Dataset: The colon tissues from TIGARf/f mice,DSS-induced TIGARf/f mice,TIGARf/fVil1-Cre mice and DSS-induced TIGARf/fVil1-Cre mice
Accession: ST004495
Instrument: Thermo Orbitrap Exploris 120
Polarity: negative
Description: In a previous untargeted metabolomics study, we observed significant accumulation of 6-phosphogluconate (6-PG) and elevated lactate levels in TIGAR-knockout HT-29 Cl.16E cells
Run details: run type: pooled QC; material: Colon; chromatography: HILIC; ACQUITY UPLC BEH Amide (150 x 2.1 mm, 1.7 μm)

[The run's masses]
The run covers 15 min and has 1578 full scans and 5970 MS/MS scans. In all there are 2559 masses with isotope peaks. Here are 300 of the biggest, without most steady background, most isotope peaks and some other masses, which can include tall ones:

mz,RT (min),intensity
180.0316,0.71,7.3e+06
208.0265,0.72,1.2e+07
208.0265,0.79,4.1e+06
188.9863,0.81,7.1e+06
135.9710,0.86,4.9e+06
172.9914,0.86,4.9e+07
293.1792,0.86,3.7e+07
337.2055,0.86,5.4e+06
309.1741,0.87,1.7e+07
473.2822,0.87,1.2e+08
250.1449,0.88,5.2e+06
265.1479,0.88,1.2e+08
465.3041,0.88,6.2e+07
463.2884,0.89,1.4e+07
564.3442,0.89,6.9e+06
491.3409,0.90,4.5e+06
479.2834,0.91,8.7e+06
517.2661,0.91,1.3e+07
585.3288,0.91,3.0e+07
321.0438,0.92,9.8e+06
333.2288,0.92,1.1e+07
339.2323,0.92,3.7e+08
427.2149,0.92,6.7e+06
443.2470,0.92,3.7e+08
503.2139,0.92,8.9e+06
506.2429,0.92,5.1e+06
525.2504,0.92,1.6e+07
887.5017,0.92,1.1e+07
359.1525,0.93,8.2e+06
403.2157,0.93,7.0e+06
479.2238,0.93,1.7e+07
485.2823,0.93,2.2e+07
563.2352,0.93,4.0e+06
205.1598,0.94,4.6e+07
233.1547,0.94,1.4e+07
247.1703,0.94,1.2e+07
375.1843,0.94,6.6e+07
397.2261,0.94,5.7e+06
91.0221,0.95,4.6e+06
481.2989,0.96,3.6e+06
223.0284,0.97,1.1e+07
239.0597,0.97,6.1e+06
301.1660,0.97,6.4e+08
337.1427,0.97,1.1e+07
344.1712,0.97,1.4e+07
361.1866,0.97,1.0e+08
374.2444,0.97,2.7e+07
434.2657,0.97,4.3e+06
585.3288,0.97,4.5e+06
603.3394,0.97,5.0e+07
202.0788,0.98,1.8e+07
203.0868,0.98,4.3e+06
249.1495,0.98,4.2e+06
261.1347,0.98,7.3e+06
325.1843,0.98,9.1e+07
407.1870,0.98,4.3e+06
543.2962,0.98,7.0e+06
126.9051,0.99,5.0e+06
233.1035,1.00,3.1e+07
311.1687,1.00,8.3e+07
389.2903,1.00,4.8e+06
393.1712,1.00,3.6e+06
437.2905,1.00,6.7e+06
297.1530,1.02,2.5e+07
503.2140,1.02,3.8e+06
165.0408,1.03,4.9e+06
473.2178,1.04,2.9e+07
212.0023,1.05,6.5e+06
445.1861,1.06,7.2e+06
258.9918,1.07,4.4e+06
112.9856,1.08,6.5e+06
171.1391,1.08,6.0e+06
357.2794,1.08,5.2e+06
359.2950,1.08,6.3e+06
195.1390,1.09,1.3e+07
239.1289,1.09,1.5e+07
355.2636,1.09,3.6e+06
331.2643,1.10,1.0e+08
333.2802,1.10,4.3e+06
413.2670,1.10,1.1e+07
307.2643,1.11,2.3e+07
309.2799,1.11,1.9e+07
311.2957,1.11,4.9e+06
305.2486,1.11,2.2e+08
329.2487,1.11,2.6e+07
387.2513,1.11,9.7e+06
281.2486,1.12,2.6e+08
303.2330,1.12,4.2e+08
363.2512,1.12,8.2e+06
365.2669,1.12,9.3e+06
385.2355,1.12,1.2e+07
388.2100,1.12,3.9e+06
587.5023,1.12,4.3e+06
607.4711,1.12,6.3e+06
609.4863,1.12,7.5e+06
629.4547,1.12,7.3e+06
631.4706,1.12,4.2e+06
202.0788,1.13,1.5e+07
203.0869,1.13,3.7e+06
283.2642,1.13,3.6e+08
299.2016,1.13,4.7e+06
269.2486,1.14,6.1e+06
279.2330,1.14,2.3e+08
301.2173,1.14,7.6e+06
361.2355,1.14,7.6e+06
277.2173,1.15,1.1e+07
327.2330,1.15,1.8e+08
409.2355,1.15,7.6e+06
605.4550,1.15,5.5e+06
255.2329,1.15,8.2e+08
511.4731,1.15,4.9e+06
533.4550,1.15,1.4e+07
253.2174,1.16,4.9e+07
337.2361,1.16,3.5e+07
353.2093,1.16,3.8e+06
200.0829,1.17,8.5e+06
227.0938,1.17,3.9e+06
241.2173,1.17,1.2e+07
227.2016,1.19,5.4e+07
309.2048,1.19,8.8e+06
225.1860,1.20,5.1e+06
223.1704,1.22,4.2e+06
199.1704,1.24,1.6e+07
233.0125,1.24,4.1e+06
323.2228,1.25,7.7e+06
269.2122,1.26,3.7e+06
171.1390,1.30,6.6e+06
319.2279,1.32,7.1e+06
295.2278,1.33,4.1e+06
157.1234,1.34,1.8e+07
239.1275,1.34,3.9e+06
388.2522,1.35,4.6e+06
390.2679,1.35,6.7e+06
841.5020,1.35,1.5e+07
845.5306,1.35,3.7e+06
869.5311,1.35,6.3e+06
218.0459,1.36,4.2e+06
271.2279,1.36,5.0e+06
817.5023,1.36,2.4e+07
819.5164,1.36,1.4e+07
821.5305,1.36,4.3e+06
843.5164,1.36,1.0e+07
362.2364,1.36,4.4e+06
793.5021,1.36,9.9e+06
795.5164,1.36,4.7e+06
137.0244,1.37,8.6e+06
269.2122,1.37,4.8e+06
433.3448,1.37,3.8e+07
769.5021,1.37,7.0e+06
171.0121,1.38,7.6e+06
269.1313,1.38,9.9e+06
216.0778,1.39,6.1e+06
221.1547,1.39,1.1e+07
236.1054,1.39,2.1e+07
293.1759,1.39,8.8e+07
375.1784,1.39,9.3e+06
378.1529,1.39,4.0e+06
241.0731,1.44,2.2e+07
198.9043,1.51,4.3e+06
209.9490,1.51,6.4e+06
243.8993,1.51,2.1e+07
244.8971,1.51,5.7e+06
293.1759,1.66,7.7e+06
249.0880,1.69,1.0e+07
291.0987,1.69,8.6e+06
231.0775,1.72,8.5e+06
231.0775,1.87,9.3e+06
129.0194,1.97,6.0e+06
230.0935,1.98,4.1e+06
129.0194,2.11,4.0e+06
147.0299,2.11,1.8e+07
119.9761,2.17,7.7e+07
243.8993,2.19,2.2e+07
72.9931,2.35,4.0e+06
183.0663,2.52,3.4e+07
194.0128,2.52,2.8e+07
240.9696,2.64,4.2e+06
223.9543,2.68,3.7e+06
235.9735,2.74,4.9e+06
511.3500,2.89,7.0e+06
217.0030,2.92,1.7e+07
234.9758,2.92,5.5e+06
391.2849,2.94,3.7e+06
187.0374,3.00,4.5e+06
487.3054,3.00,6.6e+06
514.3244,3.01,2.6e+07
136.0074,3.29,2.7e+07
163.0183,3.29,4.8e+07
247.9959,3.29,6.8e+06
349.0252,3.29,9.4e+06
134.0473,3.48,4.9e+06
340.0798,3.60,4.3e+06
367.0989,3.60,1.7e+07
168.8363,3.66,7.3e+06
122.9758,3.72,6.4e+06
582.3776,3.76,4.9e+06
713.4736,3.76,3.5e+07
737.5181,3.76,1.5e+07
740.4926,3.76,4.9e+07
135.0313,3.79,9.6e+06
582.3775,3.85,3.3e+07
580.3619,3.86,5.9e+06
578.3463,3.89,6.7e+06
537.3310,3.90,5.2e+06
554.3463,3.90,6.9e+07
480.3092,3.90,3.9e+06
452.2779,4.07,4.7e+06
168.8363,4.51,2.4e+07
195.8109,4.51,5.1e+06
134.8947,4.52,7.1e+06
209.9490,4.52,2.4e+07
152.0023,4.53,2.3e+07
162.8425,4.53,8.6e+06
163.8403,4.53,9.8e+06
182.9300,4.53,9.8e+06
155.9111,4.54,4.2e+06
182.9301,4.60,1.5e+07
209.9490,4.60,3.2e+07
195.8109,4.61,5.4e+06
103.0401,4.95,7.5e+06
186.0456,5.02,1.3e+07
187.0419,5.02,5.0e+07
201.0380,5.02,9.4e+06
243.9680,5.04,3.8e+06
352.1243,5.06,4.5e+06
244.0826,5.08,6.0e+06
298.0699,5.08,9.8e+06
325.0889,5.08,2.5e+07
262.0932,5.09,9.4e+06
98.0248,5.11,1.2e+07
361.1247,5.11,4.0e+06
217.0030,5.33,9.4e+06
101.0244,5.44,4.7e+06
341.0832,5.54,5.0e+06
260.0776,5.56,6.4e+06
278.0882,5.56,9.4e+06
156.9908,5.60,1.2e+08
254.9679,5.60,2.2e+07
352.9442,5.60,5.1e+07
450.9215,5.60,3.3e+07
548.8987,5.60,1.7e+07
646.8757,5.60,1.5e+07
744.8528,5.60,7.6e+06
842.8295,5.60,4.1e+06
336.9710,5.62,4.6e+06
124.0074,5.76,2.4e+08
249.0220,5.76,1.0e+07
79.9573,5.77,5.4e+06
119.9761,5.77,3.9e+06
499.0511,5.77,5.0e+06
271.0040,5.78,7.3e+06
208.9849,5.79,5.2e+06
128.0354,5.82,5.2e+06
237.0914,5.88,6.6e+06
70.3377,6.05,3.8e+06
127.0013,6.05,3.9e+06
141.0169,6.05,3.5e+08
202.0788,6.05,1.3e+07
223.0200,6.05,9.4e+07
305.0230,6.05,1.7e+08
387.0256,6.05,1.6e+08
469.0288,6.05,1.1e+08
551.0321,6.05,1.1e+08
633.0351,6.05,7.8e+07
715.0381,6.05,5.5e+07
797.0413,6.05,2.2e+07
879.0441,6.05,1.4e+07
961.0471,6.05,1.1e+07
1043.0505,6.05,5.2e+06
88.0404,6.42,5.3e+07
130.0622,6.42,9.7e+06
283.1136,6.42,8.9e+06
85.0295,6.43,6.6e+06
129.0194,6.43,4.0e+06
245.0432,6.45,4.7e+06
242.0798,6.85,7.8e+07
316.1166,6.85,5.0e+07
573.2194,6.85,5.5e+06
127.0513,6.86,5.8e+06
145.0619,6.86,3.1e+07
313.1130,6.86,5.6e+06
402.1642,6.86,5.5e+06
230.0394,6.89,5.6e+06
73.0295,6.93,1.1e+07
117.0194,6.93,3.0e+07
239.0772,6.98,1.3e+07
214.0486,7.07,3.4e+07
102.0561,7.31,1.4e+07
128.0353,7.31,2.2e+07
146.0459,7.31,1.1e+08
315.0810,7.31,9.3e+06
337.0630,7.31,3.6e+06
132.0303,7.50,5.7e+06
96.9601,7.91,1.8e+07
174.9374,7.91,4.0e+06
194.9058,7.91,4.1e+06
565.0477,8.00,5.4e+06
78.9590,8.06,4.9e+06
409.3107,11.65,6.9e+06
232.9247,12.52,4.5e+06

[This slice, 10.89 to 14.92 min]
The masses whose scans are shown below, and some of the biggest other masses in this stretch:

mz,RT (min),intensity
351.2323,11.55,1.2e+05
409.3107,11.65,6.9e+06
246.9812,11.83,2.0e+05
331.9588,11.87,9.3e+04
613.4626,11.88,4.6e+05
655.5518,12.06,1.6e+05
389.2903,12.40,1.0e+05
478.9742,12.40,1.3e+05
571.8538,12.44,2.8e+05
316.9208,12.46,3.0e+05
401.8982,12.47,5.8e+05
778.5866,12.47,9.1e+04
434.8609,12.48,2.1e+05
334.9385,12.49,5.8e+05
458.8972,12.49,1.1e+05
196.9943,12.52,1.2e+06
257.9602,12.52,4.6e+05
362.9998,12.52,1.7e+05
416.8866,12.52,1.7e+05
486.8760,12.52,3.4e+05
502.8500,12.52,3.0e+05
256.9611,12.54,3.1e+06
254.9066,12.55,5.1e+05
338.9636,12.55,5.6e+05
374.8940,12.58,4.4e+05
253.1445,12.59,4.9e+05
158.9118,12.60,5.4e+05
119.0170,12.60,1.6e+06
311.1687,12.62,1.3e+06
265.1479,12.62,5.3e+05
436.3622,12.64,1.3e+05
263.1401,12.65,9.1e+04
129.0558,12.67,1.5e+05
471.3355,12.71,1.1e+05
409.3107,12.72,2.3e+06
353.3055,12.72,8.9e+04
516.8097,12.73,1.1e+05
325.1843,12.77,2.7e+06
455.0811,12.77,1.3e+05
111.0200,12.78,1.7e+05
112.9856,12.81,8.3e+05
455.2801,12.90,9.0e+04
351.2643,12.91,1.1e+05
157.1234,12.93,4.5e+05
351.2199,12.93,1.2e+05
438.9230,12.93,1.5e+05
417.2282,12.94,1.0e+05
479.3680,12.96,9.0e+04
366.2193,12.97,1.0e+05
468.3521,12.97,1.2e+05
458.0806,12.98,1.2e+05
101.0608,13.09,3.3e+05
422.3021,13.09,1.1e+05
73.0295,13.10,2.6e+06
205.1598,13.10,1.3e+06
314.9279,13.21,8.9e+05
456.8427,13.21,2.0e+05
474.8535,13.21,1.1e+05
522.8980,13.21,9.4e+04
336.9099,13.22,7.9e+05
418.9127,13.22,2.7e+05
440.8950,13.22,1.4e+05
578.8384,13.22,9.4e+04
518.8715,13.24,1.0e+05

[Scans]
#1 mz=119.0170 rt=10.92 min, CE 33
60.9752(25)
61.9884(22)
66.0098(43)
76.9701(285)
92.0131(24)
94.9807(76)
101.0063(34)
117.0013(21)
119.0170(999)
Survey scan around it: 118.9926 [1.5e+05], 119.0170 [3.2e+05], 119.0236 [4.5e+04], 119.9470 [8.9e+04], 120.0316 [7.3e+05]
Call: Reads as inorganic or metal-containing ion. Confidence 0.80.

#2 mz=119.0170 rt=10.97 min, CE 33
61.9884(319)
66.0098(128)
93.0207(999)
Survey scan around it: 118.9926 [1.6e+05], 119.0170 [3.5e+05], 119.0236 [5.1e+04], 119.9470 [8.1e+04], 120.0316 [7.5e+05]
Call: Reads as inorganic or metal-containing ion. A better scan would help confirm this. Confidence 0.78.

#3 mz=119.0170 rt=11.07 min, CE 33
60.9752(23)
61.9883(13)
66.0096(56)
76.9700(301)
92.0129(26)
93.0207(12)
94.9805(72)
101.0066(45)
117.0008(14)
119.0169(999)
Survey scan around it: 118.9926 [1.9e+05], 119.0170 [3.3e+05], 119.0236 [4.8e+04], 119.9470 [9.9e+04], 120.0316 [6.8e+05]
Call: Reads as inorganic or metal-containing ion. A better scan would help confirm this. Confidence 0.78.

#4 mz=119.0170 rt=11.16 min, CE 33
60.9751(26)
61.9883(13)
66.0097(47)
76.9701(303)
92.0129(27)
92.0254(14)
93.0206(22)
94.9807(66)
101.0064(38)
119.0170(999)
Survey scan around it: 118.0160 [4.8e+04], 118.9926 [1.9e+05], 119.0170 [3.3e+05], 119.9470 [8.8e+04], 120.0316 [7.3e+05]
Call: Reads as inorganic or metal-containing ion. A better scan would help confirm this. Confidence 0.78.

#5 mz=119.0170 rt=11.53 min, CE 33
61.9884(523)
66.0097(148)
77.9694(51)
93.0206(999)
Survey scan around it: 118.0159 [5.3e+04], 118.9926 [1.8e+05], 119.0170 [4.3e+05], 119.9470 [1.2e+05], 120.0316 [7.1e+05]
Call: Reads as inorganic or metal-containing ion. A better scan would help confirm this. Confidence 0.78.

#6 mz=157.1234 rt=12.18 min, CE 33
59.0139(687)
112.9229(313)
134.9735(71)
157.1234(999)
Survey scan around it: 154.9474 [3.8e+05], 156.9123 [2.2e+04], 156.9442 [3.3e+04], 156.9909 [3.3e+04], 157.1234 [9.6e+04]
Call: Likely formula C9H18O2 ([M-H]-, ion C9H17O2-). Confidence 0.79. The spectrum may be mixed.
Possible structures for C9H18O2 [M-H]- (probability):
  Heptyl acetate, CCCCCCCOC(C)=O 15%
  none of these 85%
Fragment ions:
  157.1234 C9H17O2- precursor
  59.0139 C2H3O2-

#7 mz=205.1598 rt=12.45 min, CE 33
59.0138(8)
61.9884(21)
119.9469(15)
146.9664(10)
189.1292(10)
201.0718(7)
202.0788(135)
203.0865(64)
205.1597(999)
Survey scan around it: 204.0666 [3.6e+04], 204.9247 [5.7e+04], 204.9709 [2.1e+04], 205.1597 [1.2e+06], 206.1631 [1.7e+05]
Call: Ion formula C14H21O-; adduct and structure open.

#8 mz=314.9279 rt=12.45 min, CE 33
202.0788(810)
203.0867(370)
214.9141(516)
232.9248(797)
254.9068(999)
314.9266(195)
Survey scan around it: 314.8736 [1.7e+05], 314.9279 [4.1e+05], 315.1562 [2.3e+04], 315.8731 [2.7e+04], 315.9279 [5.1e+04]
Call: Reads as inorganic or metal-containing ion. Confidence 0.80.

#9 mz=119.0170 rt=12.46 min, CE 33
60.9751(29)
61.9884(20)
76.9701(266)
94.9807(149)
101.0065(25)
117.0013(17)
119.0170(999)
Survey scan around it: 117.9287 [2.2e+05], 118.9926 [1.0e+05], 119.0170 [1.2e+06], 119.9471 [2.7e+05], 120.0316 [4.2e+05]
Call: Reads as inorganic or metal-containing ion. Confidence 0.80.

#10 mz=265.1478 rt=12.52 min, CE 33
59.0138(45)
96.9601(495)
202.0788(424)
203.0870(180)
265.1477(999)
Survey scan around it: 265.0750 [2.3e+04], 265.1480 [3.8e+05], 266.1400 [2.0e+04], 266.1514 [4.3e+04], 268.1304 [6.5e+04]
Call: Tentatively Dodecyl sulfate, CCCCCCCCCCCCOS(=O)(=O)O or a related isomer (C12H26O4S, [M-H]-).

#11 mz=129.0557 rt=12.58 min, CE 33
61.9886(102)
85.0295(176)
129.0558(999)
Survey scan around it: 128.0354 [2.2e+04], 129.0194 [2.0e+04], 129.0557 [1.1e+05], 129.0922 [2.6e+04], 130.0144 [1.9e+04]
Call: Tentative composition C6H9O3-. A better scan would help confirm this. Confidence 0.88.
Fragment ions:
  129.0558 C6H9O3- precursor
  85.0295 C4H5O2-

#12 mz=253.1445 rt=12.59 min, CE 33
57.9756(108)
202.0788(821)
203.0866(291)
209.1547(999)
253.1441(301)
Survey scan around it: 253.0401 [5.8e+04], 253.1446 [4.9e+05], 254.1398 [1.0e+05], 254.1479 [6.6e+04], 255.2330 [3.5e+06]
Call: Tentatively C=C1C(=O)OC(CCCCCCCC)C1C(=O)O or a related isomer (C14H22O4, [M-H]-).

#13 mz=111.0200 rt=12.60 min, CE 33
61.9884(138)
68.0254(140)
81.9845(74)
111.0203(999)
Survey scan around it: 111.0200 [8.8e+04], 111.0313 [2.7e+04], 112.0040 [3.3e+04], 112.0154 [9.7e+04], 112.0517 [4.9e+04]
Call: Tentative composition C4H3N2O2-.

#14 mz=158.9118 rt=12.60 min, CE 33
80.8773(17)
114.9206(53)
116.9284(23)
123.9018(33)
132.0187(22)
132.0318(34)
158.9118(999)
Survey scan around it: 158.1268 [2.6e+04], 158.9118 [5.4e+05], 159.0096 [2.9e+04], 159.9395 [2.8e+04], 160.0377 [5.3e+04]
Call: Reads as inorganic or metal-containing ion. Confidence 0.80.

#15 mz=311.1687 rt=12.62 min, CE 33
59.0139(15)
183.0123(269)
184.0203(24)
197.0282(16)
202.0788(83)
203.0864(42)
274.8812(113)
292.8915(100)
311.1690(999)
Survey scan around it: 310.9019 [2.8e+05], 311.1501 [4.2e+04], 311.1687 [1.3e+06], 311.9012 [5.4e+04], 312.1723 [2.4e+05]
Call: Likely formula C17H28O3S ([M-H]-, ion C17H27O3S-).

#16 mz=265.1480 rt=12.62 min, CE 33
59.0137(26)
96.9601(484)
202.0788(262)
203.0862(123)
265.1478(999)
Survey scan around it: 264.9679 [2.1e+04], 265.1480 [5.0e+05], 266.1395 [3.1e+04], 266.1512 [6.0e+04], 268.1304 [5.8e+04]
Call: Tentatively Dodecyl sulfate, CCCCCCCCCCCCOS(=O)(=O)O or a related isomer (C12H26O4S, [M-H]-). Confidence 0.66.
Fragment ions:
  265.1478 C12H25O4S- precursor
  96.9601 HO4S-
  59.0137 C2H3O2-

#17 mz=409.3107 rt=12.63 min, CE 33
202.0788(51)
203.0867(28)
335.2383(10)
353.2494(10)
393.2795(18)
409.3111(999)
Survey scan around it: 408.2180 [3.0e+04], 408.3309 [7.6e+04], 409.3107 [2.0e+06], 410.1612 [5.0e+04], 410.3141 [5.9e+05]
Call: Likely formula C28H42O2 ([M-H]-, ion C28H41O2-). Confidence 0.71. Class: Benzene and substituted derivatives.
Possible structures for C28H42O2 [M-H]- (probability):
  2,6-ditert-butyl-4-(3,5-ditert-butyl-4-hydroxyphenyl)phenol, CC(C)(C)c1cc(-c2cc(C(C)(C)C)c(O)c(C(C)(C)C)c2)cc(C(C)(C)C)c1O 22%
  2,4-ditert-butyl-6-(3,5-ditert-butyl-2-hydroxyphenyl)phenol, CC(C)(C)c1cc(-c2cc(C(C)(C)C)cc(C(C)(C)C)c2O)c(O)c(C(C)(C)C)c1 9%
  none of these 69%
Fragment ions:
  409.3111 C28H41O2- precursor
  393.2795 C27H37O2-
  353.2494 C24H33O2-
  335.2383 C24H31O-

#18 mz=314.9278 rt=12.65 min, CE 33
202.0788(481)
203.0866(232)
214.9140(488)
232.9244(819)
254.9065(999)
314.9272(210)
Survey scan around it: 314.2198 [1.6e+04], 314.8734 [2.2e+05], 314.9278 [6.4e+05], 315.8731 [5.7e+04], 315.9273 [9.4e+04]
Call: Reads as inorganic or metal-containing ion. Confidence 0.80.

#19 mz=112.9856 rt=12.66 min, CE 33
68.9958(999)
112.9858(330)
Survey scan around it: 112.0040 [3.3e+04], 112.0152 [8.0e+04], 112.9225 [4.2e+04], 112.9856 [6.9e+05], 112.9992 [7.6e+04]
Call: Tentatively Trifluoroacetic acid, O=C(O)C(F)(F)F or a related isomer (C2HF3O2, [M-H]-). Confidence 0.52.
Possible structures for C2HF3O2 [M-H]- (probability):
  Trifluoroacetic acid, O=C(O)C(F)(F)F 48%
  none of these 52%
Fragment ions:
  112.9858 C2F3O2- precursor
  68.9958 CF3-

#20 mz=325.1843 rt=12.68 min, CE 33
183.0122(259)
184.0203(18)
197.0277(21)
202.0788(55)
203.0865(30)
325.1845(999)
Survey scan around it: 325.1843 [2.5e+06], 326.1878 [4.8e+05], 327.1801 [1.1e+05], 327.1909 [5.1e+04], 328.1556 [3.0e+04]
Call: Tentatively 4-dodecan-6-ylbenzenesulfonic acid, CCCCCCC(CCCCC)c1ccc(S(=O)(=O)O)cc1 or a related isomer (C18H30O3S, [M-H]-). Confidence 0.52.
Fragment ions:
  325.1845 C18H29O3S- precursor
  197.0277 C9H9O3S-
  183.0122 C8H7O3S-

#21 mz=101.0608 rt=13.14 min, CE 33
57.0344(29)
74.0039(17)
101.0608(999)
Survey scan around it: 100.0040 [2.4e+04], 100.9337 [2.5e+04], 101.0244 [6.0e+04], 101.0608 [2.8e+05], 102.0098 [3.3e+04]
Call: Likely formula C5H10O2 ([M-H]-, ion C5H9O2-). Confidence 0.99.
Possible structures for C5H10O2 [M-H]- (probability):
  Pivalic acid, CC(C)(C)C(=O)O 28%
  isovalerate, CC(C)CC(=O)O 13%
  2-methylbutanoate, CCC(C)C(=O)O 12%
  none of these 47%
Fragment ions:
  101.0608 C5H9O2- precursor
  57.0344 C3H5O-

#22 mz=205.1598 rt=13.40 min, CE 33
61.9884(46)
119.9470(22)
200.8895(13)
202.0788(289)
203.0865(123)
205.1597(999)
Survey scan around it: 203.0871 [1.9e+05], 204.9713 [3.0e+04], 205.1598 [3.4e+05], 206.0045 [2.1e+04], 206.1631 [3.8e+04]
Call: Ion formula C14H21O-; adduct and structure open.

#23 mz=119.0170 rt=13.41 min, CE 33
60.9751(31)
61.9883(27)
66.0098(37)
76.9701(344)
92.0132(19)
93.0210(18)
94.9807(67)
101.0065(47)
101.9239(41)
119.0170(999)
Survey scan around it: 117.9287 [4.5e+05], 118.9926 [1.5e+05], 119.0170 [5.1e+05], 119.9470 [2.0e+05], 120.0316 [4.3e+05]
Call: Reads as inorganic or metal-containing ion. Confidence 0.80.

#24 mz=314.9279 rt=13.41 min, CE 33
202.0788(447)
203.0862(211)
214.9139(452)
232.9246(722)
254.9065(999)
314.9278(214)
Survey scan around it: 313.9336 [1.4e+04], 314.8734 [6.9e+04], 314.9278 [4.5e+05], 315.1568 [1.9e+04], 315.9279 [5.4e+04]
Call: Reads as inorganic or metal-containing ion. Confidence 0.80.

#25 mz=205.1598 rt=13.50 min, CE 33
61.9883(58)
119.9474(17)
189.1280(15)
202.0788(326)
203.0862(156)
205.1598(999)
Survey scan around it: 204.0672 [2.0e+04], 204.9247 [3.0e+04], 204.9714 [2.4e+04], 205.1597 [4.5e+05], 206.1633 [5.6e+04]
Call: Ion formula C14H21O-; adduct and structure open.

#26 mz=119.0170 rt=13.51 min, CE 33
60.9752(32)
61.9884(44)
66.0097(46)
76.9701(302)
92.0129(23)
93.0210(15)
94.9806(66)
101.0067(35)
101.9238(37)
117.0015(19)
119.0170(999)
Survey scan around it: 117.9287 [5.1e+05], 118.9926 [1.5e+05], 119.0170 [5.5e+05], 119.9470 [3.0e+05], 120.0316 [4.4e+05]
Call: Reads as inorganic or metal-containing ion. Confidence 0.80.

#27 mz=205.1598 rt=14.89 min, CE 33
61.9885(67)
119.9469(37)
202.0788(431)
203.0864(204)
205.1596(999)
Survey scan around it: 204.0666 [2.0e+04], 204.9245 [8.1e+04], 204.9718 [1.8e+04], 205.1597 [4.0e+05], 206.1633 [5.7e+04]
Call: Ion formula C14H21O-; adduct and structure open.

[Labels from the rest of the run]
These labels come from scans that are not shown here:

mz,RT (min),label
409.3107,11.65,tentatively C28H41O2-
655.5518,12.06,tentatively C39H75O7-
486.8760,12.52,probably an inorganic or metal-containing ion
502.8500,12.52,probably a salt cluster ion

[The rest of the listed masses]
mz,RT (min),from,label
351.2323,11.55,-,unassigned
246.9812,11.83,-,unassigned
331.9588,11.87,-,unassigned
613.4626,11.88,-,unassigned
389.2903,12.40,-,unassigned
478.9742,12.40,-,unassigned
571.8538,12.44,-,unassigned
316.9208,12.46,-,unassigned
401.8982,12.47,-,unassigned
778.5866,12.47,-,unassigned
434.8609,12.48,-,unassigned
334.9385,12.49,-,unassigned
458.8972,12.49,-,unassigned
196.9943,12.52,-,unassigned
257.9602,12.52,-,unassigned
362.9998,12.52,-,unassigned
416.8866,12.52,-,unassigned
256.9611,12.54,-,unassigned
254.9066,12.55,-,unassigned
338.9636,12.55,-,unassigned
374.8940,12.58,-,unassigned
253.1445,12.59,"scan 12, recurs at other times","tentatively C=C1C(=O)OC(CCCCCCCC)C1C(=O)O or an isomer, C14H22O4 [M-H]- (perhaps background, or a peak's tail)"
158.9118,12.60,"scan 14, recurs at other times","probably an inorganic or metal-containing ion (perhaps background, or a peak's tail)"
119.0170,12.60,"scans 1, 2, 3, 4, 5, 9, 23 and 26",probably an inorganic or metal-containing ion
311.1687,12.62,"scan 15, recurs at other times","probably C17H28O3S [M-H]- (perhaps background, or a peak's tail)"
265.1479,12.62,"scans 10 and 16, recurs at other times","tentatively Dodecyl sulfate or an isomer, C12H26O4S [M-H]-, usually a lab contaminant (perhaps background, or a peak's tail)"
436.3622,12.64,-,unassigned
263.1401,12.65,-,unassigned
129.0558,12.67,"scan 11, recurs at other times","tentatively C6H9O3- (perhaps background, or a peak's tail)"
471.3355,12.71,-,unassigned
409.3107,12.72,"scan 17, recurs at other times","probably C28H42O2 [M-H]- (perhaps background, or a peak's tail)"
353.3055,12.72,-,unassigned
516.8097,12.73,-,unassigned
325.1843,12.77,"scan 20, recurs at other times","tentatively 4-dodecan-6-ylbenzenesulfonic acid or an isomer, C18H30O3S [M-H]-, usually a lab contaminant (perhaps background, or a peak's tail)"
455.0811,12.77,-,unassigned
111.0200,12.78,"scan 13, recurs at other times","tentatively C4H3N2O2- (perhaps background, or a peak's tail)"
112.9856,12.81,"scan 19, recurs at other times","tentatively Trifluoroacetic acid or an isomer, C2HF3O2 [M-H]-, usually a lab contaminant (perhaps background, or a peak's tail)"
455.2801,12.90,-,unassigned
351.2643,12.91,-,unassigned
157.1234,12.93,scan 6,probably C9H18O2 [M-H]- (the spectrum may be mixed)
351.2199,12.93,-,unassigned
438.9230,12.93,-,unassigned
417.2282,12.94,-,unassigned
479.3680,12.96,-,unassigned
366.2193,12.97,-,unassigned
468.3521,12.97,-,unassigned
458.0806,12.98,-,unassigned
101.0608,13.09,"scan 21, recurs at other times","probably C5H10O2 [M-H]- (perhaps background, or a peak's tail)"
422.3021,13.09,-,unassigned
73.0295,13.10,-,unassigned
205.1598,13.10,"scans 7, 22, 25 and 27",probably C14H21O-
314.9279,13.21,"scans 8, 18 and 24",probably an inorganic or metal-containing ion
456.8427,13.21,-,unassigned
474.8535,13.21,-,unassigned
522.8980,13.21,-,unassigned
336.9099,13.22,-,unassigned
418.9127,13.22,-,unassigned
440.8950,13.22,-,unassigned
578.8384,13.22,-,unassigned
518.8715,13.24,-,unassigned